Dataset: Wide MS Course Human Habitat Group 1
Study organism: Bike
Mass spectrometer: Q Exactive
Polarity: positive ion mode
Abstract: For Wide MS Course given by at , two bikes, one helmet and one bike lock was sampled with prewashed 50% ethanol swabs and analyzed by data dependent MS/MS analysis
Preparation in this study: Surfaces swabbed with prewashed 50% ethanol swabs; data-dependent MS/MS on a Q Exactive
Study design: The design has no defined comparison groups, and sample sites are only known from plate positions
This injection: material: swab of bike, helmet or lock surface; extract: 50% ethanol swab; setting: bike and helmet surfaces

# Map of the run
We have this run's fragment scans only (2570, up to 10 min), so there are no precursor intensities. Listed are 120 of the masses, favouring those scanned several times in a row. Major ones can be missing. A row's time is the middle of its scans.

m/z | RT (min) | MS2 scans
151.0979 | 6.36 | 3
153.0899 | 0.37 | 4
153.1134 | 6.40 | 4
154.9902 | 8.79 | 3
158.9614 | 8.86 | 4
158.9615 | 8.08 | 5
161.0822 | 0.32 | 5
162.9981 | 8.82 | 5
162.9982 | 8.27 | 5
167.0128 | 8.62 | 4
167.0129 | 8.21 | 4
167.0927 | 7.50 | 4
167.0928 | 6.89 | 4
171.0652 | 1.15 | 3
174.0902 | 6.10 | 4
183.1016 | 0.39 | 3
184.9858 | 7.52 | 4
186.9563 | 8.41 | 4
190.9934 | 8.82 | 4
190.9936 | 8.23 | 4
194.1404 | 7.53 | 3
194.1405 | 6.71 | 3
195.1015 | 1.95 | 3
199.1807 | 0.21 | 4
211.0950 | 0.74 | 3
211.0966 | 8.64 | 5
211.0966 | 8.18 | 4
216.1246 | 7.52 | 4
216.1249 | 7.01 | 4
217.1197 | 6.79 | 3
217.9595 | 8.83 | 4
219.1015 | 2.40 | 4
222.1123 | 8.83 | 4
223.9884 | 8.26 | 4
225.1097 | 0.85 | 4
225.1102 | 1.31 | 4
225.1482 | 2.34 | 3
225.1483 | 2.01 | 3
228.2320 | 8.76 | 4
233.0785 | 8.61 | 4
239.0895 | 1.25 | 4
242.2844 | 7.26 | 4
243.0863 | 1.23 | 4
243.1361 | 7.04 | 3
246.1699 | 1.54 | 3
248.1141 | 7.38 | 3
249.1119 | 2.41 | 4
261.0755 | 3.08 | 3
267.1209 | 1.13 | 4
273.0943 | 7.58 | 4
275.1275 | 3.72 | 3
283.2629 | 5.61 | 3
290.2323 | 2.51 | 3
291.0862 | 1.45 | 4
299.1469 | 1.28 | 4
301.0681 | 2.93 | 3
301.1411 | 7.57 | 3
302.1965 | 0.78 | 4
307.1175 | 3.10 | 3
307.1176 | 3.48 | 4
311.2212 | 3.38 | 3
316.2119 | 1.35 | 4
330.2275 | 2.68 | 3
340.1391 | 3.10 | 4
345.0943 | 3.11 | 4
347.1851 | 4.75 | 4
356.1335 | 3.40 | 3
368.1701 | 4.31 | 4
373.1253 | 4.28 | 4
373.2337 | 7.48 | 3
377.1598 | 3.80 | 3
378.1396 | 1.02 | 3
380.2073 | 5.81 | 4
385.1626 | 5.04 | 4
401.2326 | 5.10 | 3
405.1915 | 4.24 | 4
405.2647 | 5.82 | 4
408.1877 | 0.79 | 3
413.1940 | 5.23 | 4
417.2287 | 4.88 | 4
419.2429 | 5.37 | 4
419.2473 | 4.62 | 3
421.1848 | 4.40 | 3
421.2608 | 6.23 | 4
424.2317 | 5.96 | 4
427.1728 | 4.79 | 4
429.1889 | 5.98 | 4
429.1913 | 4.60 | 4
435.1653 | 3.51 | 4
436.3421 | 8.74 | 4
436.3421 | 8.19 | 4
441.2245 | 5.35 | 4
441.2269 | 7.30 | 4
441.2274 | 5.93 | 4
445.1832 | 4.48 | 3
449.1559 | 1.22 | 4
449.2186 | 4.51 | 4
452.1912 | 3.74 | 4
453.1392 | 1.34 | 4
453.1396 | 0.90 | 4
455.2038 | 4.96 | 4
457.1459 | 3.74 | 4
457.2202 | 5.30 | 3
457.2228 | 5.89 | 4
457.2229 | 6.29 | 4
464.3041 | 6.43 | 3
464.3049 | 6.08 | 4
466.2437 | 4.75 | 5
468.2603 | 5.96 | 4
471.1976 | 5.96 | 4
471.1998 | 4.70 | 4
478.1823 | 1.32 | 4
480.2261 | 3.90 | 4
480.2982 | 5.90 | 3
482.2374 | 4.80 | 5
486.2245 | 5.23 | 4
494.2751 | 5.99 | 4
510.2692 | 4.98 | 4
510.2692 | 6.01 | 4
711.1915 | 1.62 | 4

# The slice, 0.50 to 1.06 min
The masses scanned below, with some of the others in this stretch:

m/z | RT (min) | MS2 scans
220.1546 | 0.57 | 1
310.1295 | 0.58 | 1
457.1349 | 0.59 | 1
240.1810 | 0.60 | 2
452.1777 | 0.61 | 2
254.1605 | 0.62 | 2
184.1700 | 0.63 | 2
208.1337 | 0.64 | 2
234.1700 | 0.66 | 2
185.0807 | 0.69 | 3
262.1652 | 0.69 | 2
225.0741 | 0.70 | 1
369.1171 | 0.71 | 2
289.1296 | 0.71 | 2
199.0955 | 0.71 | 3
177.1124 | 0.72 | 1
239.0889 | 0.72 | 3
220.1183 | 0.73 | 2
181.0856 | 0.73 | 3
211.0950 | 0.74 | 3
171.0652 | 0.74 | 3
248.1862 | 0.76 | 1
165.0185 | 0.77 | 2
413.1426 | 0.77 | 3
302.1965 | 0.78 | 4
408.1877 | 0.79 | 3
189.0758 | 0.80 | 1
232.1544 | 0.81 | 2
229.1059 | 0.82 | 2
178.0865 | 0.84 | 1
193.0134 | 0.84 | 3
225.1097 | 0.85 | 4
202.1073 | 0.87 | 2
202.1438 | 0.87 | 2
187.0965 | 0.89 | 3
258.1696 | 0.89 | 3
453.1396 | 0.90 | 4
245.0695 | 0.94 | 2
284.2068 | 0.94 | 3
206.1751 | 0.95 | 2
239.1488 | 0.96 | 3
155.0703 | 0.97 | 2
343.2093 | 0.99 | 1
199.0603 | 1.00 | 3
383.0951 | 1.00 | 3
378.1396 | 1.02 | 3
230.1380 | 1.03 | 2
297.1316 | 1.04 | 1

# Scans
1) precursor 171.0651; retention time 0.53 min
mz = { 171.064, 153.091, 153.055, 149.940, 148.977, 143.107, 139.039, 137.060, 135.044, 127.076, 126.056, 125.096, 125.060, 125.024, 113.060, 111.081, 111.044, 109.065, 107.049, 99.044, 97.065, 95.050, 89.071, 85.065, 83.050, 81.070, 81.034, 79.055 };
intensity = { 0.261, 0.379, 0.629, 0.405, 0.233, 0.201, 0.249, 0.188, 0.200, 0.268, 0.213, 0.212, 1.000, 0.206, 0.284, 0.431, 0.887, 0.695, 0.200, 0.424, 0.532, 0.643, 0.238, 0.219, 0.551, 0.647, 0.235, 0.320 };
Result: Likely formula C8H10O4 ([M+H]+, ion C8H11O4+). Confidence 0.77.
Annotated peaks:
  79.055: C6H7+ (C2H4O4 lost)
  81.034: C5H5O+ (C3H6O3 lost)
  81.070: C6H9+ (C2H2O4 lost)
  83.050: C5H7O+ (C3H4O3 lost)
  85.065: C5H9O+ (C3H2O3 lost)
  95.050: C6H7O+ (C2H4O3 lost)
  97.065: C6H9O+ (C2H2O3 lost)
  99.044: C5H7O2+ (C3H4O2 lost)
  107.049: C7H7O+ (CH2O2 + H2O lost)
  109.065: C7H9O+ (CH2O3 lost)
  111.044: C6H7O2+ (C2H4O2 lost)
  113.060: C6H9O2+ (C2H2O2 lost)
  125.024: C6H5O3+ (C2H6O lost)
  125.060: C7H9O2+ (CH2O2 lost)
  127.076: C7H11O2+ (CO2 lost)
  135.044: C8H7O2+ (2 H2O lost)
  139.039: C7H7O3+ (CH4O lost)
  153.055: C8H9O3+ (H2O lost)
  171.064: precursor

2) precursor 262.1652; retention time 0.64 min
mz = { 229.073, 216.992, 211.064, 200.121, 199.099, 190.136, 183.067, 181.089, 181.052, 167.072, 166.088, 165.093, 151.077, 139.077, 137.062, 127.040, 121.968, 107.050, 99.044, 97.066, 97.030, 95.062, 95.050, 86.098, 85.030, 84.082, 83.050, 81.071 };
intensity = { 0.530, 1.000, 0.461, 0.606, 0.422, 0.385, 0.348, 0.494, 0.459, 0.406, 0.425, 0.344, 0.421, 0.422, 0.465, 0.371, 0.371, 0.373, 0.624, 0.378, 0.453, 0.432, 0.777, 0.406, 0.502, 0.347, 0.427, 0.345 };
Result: Best ion formula, uncertain: C12H24NO5+. This scan alone may not settle the call. Much of the strong signal is not assigned to this ion.

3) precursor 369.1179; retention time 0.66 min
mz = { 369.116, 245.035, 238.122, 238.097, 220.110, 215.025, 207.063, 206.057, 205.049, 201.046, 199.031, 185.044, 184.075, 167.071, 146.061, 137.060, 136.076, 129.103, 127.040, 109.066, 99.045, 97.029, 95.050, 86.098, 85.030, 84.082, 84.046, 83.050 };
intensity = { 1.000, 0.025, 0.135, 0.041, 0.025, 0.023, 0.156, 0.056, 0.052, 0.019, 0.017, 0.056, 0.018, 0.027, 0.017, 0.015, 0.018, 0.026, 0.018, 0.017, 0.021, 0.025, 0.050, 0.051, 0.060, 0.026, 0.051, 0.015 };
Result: Small ions: 137.060 C8H9O2+, 136.076 C8H10NO+.

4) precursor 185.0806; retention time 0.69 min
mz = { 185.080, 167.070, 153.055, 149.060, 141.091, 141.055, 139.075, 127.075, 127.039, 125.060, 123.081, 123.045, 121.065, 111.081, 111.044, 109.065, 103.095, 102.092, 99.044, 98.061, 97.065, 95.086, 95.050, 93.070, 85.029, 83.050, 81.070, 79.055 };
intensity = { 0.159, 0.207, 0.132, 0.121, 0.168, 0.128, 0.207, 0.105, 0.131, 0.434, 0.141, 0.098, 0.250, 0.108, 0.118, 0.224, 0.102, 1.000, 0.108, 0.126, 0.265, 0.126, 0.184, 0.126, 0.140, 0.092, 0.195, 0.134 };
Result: Likely formula C9H12O4 ([M+H]+, ion C9H13O4+). Confidence 0.75.
Annotated peaks:
  79.055: C6H7+
  81.070: C6H9+
  83.050: C5H7O+
  85.029: C4H5O2+
  93.070: C7H9+ (C2H4O4 lost)
  95.050: C6H7O+ (C3H6O3 lost)
  95.086: C7H11+ (C2H2O4 lost)
  97.065: C6H9O+ (C3H4O3 lost)
  99.044: C5H7O2+ (C4H6O2 lost)
  109.065: C7H9O+ (C2H4O3 lost)
  111.044: C6H7O2+ (C3H6O2 lost)
  111.081: C7H11O+ (C2H2O3 lost)
  121.065: C8H9O+ (CH2O2 + H2O lost)
  123.045: C7H7O2+ (C2H6O2 lost)
  125.060: C7H9O2+ (C2H4O2 lost)
  127.039: C6H7O3+ (C3H6O lost)
  127.075: C7H11O2+ (C2H2O2 lost)
  139.075: C8H11O2+ (CH2O2 lost)
  141.055: C7H9O3+ (C2H4O lost)
  141.091: C8H13O2+ (CO2 lost)
  149.060: C9H9O2+ (2 H2O lost)
  153.055: C8H9O3+ (CH4O lost)
  167.070: C9H11O3+ (H2O lost)
  185.080: precursor

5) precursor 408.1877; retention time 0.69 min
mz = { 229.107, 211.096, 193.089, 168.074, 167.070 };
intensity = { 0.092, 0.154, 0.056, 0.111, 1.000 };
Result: Tentatively COc1cc(CC(O)CO)cc(OC)c1OC1OC(CO)C(O)C(O)C1O or a related isomer (C17H26O10, [M+NH4]+). Confidence 0.53.
Annotated peaks:
  167.070: C9H11O3+
  211.096: C11H15O4+
  229.107: C11H17O5+

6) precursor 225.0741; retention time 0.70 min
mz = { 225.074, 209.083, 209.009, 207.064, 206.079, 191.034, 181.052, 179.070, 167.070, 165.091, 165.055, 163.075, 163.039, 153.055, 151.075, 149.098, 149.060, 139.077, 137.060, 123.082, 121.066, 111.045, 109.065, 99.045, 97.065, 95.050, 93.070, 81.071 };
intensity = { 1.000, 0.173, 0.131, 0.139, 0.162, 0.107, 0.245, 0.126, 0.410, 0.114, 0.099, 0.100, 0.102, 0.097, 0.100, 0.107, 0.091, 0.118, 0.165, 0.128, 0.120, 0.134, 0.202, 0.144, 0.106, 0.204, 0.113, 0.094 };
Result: Best ion formula, uncertain: C9H14NaO5+. Another ion of the same compound would help confirm this.

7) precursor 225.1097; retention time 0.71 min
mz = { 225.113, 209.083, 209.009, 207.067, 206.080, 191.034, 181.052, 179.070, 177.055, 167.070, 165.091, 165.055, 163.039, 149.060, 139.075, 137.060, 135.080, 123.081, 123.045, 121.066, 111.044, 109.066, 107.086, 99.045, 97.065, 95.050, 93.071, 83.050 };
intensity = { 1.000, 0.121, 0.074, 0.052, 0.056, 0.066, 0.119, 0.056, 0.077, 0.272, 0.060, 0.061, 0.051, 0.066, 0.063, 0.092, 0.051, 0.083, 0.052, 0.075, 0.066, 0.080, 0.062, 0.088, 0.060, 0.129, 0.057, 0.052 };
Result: Small ions: 99.045 C5H7O2+, 97.065 C6H9O+, 83.050 C5H7O+.

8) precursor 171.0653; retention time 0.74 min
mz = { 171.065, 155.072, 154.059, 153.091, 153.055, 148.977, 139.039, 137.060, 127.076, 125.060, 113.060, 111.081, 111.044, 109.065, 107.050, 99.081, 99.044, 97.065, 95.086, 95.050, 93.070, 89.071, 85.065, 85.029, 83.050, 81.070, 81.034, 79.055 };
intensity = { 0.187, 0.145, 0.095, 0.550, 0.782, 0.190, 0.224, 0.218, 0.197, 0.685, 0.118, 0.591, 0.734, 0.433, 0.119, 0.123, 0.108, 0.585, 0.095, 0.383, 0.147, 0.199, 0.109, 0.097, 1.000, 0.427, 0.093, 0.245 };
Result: The ion is C8H11O4+. Confidence 1.00.
Annotated peaks:
  79.055: C6H7+ (C2H4O4 lost)
  81.034: C5H5O+ (C3H6O3 lost)
  81.070: C6H9+ (C2H2O4 lost)
  83.050: C5H7O+ (C3H4O3 lost)
  85.029: C4H5O2+ (C4H6O2 lost)
  85.065: C5H9O+ (C3H2O3 lost)
  93.070: C7H9+ (CH2O4 lost)
  95.050: C6H7O+ (C2H4O3 lost)
  97.065: C6H9O+ (C2H2O3 lost)
  99.044: C5H7O2+ (C3H4O2 lost)
  99.081: C6H11O+ (C2O3 lost)
  107.050: C7H7O+ (CH2O2 + H2O lost)
  109.065: C7H9O+ (CH2O3 lost)
  111.044: C6H7O2+ (C2H4O2 lost)
  113.060: C6H9O2+ (C2H2O2 lost)
  125.060: C7H9O2+ (CH2O2 lost)
  127.076: C7H11O2+ (CO2 lost)
  139.039: C7H7O3+ (CH4O lost)
  153.055: C8H9O3+ (H2O lost)
  171.065: precursor

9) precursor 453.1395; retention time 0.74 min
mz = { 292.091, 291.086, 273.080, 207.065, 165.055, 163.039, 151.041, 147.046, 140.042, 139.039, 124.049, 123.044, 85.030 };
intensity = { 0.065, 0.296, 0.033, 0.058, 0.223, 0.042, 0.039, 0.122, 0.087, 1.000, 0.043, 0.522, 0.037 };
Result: Tentatively Catechin 7-O-glucopyranoside, OCC1OC(Oc2cc(O)c3c(c2)OC(c2ccc(O)c(O)c2)C(O)C3)C(O)C(O)C1O or a related isomer (C21H24O11, [M+H]+). Confidence 0.50. Likely class: Flavonoids.
Annotated peaks:
  123.044: C7H7O2+
  139.039: C7H7O3+
  163.039: C9H7O3+
  165.055: C9H9O3+
  207.065: C11H11O4+
  291.086: C15H15O6+

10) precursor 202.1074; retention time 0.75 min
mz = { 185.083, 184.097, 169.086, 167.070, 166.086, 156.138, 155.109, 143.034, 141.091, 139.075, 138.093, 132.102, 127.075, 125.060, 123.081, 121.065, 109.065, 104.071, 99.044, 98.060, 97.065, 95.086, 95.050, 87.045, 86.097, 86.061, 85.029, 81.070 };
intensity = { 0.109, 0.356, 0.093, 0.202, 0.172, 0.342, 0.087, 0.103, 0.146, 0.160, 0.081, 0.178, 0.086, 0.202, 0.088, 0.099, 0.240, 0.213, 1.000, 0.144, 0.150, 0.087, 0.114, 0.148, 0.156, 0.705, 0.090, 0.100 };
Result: The ion is C9H16NO4+. May be an in-source fragment. Confidence 1.00.
Annotated peaks:
  81.070: C6H9+
  85.029: C4H5O2+
  86.061: C4H8NO+
  86.097: C5H12N+
  87.045: C4H7O2+
  95.050: C6H7O+
  95.086: C7H11+
  97.065: C6H9O+
  98.060: C5H8NO+
  99.044: C5H7O2+
  104.071: C4H10NO2+ (C5H6O2 lost)
  109.065: C7H9O+ (C2H7NO3 lost)
  121.065: C8H9O+
  125.060: C7H9O2+ (C2H7NO2 lost)
  127.075: C7H11O2+ (C2H5NO2 lost)
  132.102: C6H14NO2+ (C3H2O2 lost)
  139.075: C8H11O2+ (CH5NO2 lost)
  141.091: C8H13O2+ (CH3NO2 lost)
  143.034: C6H7O4+ (C3H9N lost)
  166.086: C9H12NO2+ (2 H2O lost)
  167.070: C9H11O3+ (H2O + NH3 lost)
  184.097: C9H14NO3+ (H2O lost)

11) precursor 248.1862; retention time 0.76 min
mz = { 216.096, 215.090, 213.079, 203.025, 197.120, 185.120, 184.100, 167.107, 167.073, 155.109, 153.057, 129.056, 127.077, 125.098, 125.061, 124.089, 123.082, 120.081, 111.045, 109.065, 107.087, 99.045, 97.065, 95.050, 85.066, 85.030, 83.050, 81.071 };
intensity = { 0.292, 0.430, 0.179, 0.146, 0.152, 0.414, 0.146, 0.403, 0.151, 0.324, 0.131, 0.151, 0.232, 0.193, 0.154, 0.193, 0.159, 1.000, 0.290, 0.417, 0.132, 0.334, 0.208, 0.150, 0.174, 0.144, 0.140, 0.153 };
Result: Best ion formula, uncertain: C12H26NO4+. This scan alone may not settle the call.

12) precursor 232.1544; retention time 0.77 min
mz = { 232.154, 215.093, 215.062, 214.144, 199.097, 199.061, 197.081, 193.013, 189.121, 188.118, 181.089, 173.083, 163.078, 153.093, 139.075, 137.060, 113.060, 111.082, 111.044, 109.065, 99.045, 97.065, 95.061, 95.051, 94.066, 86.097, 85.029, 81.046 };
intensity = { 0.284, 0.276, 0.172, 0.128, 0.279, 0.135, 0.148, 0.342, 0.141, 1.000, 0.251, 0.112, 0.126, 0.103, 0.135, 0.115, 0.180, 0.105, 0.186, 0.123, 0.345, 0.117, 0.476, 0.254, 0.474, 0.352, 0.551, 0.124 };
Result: Best ion formula, uncertain: C11H22NO4+. Much of the strong signal is not assigned to this ion.

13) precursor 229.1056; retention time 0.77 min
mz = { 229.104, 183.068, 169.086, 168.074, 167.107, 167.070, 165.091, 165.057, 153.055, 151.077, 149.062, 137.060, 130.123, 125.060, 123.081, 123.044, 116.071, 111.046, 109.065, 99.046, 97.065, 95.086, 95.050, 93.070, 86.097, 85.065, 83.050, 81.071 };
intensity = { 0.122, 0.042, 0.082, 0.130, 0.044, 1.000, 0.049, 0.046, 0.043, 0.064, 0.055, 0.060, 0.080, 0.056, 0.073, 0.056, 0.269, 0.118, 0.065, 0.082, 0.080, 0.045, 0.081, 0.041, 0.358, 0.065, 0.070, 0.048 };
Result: Small ions: 137.060 C8H9O2+, 125.060 C7H9O2+, 123.044 C7H7O2+, 109.065 C7H9O+, 97.065 C6H9O+, 95.050 C6H7O+, 86.097 C5H12N+, 85.065 C5H9O+.

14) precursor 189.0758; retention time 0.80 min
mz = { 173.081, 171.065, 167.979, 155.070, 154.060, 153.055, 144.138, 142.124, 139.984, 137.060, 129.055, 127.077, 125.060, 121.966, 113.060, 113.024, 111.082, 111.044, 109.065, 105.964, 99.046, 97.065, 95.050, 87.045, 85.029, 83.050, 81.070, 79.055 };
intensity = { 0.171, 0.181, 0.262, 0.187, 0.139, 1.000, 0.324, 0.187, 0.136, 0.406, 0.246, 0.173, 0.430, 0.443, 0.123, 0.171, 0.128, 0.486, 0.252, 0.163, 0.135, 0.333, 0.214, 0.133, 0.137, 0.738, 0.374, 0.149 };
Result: The ion is C8H13O5+. Confidence 0.98.
Annotated peaks:
  79.055: C6H7+
  81.070: C6H9+
  83.050: C5H7O+
  85.029: C4H5O2+
  87.045: C4H7O2+
  95.050: C6H7O+ (C2H6O4 lost)
  97.065: C6H9O+ (C2H4O4 lost)
  109.065: C7H9O+ (CH4O4 lost)
  111.044: C6H7O2+ (C2H6O3 lost)
  113.024: C5H5O3+ (C3H8O2 lost)
  113.060: C6H9O2+ (C2H4O3 lost)
  125.060: C7H9O2+ (CH2O2 + H2O lost)
  129.055: C6H9O3+ (C2H4O2 lost)
  153.055: C8H9O3+ (2 H2O lost)
  171.065: C8H11O4+ (H2O lost)

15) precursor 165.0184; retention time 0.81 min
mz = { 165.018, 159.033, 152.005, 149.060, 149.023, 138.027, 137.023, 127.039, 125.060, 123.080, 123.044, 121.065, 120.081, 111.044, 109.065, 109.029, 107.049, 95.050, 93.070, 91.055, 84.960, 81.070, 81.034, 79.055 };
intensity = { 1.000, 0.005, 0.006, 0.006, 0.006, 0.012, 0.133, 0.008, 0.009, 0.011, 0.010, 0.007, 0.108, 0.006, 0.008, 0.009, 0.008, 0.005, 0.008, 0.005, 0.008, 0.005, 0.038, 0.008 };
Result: Precursor loses CO to 137.023. Small ions: 109.029 C6H5O2+.

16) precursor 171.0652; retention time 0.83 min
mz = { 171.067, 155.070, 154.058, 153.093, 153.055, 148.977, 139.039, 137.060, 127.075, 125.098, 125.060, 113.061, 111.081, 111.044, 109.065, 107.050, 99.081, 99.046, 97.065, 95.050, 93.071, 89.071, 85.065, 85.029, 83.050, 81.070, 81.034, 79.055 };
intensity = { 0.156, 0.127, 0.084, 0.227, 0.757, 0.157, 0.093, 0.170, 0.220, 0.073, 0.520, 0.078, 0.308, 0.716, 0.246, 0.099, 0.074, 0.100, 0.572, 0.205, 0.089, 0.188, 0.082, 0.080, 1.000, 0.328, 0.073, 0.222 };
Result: The ion is C8H11O4+. Confidence 1.00.
Annotated peaks:
  79.055: C6H7+ (C2H4O4 lost)
  81.034: C5H5O+ (C3H6O3 lost)
  81.070: C6H9+ (C2H2O4 lost)
  83.050: C5H7O+ (C3H4O3 lost)
  85.029: C4H5O2+ (C4H6O2 lost)
  85.065: C5H9O+ (C3H2O3 lost)
  95.050: C6H7O+ (C2H4O3 lost)
  97.065: C6H9O+ (C2H2O3 lost)
  99.081: C6H11O+ (C2O3 lost)
  107.050: C7H7O+ (CH2O2 + H2O lost)
  109.065: C7H9O+ (CH2O3 lost)
  111.044: C6H7O2+ (C2H4O2 lost)
  125.060: C7H9O2+ (CH2O2 lost)
  127.075: C7H11O2+ (CO2 lost)
  139.039: C7H7O3+ (CH4O lost)
  153.055: C8H9O3+ (H2O lost)

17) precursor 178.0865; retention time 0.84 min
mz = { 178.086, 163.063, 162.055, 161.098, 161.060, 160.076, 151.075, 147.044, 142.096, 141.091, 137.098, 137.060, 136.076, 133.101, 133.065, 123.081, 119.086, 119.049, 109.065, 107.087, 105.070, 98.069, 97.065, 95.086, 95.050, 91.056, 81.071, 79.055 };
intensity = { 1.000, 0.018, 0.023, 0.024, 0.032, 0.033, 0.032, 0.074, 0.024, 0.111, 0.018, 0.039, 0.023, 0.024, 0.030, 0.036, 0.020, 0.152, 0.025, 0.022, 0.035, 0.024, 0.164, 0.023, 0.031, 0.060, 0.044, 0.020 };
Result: The ion is C10H12NO2+. Confidence 0.99.
Annotated peaks:
  79.055: C6H7+ (C4H5NO2 lost)
  81.071: C6H9+ (C4H3NO2 lost)
  95.050: C6H7O+ (C4H5NO lost)
  95.086: C7H11+ (C3HNO2 lost)
  97.065: C6H9O+ (C4H3NO lost)
  105.070: C8H9+ (C2H3NO2 lost)
  109.065: C7H9O+ (C3H3NO lost)
  119.049: C8H7O+ (C2H5NO lost)
  119.086: C9H11+ (CHNO2 lost)
  133.065: C9H9O+ (CH3NO lost)
  136.076: C8H10NO+ (C2H2O lost)
  137.060: C8H9O2+ (C2H3N lost)
  147.044: C9H7O2+ (CH5N lost)
  151.075: C9H11O2+ (HCN lost)
  160.076: C10H10NO+ (H2O lost)
  161.060: C10H9O2+ (NH3 lost)
  162.055: C9H8NO2+ (CH4 lost)
  163.063: C9H9NO2+•
  178.086: precursor

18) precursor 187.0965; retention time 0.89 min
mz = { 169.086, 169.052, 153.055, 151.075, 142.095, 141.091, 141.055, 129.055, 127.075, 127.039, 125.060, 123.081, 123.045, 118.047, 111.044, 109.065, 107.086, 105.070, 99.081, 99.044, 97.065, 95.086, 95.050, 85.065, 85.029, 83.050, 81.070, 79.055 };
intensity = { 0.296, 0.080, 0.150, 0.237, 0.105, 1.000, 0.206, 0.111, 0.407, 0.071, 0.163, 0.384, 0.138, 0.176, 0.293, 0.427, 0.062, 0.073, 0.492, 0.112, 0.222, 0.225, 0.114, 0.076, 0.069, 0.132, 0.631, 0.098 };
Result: Likely formula C9H14O4 ([M+H]+, ion C9H15O4+). Confidence 0.93.
Annotated peaks:
  79.055: C6H7+
  81.070: C6H9+
  83.050: C5H7O+
  85.029: C4H5O2+
  85.065: C5H9O+
  95.050: C6H7O+ (C3H8O3 lost)
  95.086: C7H11+ (C2H4O4 lost)
  97.065: C6H9O+ (C3H6O3 lost)
  99.044: C5H7O2+ (C4H8O2 lost)
  99.081: C6H11O+ (C3H4O3 lost)
  105.070: C8H9+
  107.086: C8H11+ (CH4O4 lost)
  109.065: C7H9O+ (C2H6O3 lost)
  111.044: C6H7O2+ (C3H8O2 lost)
  123.045: C7H7O2+
  125.060: C7H9O2+ (C2H6O2 lost)
  127.039: C6H7O3+ (C3H8O lost)
  127.075: C7H11O2+ (C2H4O2 lost)
  129.055: C6H9O3+ (C3H6O lost)
  141.055: C7H9O3+ (C2H6O lost)
  141.091: C8H13O2+ (CH2O2 lost)
  151.075: C9H11O2+ (2 H2O lost)
  153.055: C8H9O3+
  169.086: C9H13O3+ (H2O lost)

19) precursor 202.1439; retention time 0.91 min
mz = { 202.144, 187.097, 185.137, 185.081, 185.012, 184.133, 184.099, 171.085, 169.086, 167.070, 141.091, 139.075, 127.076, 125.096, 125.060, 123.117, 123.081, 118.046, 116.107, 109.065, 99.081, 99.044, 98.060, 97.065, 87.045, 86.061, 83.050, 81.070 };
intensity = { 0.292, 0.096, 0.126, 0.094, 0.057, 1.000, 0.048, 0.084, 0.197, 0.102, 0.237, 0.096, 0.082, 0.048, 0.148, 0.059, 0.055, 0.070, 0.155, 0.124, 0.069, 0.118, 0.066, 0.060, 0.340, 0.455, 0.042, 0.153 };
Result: Likely formula C10H19NO3 ([M+H]+, ion C10H20NO3+). Confidence 0.95.
Annotated peaks:
  81.070: C6H9+
  83.050: C5H7O+
  86.061: C4H8NO+
  87.045: C4H7O2+
  97.065: C6H9O+
  98.060: C5H8NO+
  99.044: C5H7O2+
  99.081: C6H11O+
  109.065: C7H9O+
  116.107: C6H14NO+ (C4H6O2 lost)
  123.117: C9H15+ (CH5NO3 lost)
  125.060: C7H9O2+
  127.076: C7H11O2+ (C3H9NO lost)
  139.075: C8H11O2+
  141.091: C8H13O2+ (C2H7NO lost)
  184.133: C10H18NO2+ (H2O lost)
  202.144: precursor

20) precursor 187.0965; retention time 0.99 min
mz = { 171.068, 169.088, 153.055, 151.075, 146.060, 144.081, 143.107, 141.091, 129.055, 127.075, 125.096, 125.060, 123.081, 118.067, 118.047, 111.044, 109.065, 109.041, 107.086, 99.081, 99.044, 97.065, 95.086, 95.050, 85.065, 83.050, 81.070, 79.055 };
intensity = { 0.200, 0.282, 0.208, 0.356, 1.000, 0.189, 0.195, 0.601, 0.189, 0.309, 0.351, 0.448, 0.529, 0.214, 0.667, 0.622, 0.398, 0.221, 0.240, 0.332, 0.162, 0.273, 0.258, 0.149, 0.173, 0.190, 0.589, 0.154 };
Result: Likely formula C9H14O4 ([M+H]+, ion C9H15O4+). Confidence 0.83.
Annotated peaks:
  79.055: C6H7+
  81.070: C6H9+
  83.050: C5H7O+
  85.065: C5H9O+
  95.050: C6H7O+ (C3H8O3 lost)
  95.086: C7H11+ (C2H4O4 lost)
  97.065: C6H9O+ (C3H6O3 lost)
  99.044: C5H7O2+ (C4H8O2 lost)
  99.081: C6H11O+ (C3H4O3 lost)
  107.086: C8H11+ (CH4O4 lost)
  109.065: C7H9O+ (C2H6O3 lost)
  111.044: C6H7O2+ (C3H8O2 lost)
  125.060: C7H9O2+ (C2H6O2 lost)
  127.075: C7H11O2+ (C2H4O2 lost)
  129.055: C6H9O3+ (C3H6O lost)
  141.091: C8H13O2+ (CH2O2 lost)
  143.107: C8H15O2+ (CO2 lost)
  151.075: C9H11O2+ (2 H2O lost)
  153.055: C8H9O3+

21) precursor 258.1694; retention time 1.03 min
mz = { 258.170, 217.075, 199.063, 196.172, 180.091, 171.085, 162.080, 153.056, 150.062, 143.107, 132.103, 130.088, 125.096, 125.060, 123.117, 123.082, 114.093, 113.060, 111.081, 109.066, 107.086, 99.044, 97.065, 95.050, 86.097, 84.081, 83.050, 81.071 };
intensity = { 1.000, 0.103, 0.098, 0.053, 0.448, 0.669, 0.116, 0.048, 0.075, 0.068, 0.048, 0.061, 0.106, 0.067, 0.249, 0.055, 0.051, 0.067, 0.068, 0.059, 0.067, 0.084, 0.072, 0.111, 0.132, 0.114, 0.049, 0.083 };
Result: Best ion formula, uncertain: C13H24NO4+. This scan alone may not settle the call.

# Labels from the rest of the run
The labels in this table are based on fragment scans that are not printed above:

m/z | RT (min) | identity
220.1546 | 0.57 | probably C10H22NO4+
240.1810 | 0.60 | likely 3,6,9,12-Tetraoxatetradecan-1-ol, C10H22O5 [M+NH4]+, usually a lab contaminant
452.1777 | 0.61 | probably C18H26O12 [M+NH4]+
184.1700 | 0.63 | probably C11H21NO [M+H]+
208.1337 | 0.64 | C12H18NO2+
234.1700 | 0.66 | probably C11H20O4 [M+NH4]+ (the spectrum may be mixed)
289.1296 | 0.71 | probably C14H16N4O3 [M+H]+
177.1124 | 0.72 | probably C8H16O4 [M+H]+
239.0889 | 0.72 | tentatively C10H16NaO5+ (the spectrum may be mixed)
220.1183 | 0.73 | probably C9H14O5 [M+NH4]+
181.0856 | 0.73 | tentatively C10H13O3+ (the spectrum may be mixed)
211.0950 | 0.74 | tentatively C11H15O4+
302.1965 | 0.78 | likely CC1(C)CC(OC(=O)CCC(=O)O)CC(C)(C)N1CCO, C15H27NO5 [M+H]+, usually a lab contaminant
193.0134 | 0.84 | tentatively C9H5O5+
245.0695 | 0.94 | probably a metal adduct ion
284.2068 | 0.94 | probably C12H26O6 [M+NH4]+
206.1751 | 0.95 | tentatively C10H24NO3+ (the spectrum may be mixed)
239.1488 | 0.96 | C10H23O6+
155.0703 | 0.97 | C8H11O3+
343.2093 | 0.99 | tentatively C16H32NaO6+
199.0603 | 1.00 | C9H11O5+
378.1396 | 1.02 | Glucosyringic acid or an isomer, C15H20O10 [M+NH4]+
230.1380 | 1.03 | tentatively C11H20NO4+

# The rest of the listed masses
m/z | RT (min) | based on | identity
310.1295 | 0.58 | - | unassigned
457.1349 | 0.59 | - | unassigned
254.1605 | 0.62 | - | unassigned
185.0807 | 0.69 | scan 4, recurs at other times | probably C9H12O4 [M+H]+ (perhaps background, or a peak's tail)
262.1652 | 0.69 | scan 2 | tentatively C12H24NO5+ (the spectrum may be mixed)
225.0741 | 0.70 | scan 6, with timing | probably [M+Na]+ of the molecule that gives 220.1183 (C9H14O5)
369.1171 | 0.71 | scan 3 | unassigned
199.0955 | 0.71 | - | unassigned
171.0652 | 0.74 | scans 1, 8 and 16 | probably C8H10O4 [M+H]+
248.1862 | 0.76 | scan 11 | tentatively C12H26NO4+
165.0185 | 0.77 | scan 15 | unassigned
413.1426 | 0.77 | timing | probably [M+Na]+ of the molecule that gives 408.1877 (tentatively COc1cc(CC(O)CO)cc(OC)c1OC1OC(CO)C(O)C(O)C1O or an isomer)
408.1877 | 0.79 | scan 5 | tentatively COc1cc(CC(O)CO)cc(OC)c1OC1OC(CO)C(O)C(O)C1O or an isomer, C17H26O10 [M+NH4]+
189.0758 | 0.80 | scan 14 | C8H13O5+
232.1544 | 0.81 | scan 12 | tentatively C11H22NO4+ (the spectrum may be mixed)
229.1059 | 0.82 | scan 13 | unassigned
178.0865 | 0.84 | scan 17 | C10H12NO2+
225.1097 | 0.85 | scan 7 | unassigned
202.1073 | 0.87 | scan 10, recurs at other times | C9H16NO4+ (perhaps background, or a peak's tail)
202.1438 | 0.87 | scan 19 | probably C10H19NO3 [M+H]+
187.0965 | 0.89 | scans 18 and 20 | probably C9H14O4 [M+H]+
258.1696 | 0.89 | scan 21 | tentatively C13H24NO4+
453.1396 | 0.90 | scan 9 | tentatively Catechin 7-O-glucopyranoside or an isomer, C21H24O11 [M+H]+
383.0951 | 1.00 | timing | probably [M+Na]+ of the molecule that gives 378.1396 (Glucosyringic acid or an isomer)
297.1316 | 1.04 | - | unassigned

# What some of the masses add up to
- At 0.73 min, 2 masses probably come from one molecule, C9H14O5: 220.1183 [M+NH4]+ and 225.0741 [M+Na]+.
- At 0.79 min, 2 masses probably come from one molecule, tentatively COc1cc(CC(O)CO)cc(OC)c1OC1OC(CO)C(O)C(O)C1O or an isomer (C17H26O10): 408.1877 [M+NH4]+ and 413.1426 [M+Na]+.
- At 1.02 min, 2 masses probably come from one molecule, Glucosyringic acid or an isomer (C15H20O10): 378.1396 [M+NH4]+ and 383.0951 [M+Na]+.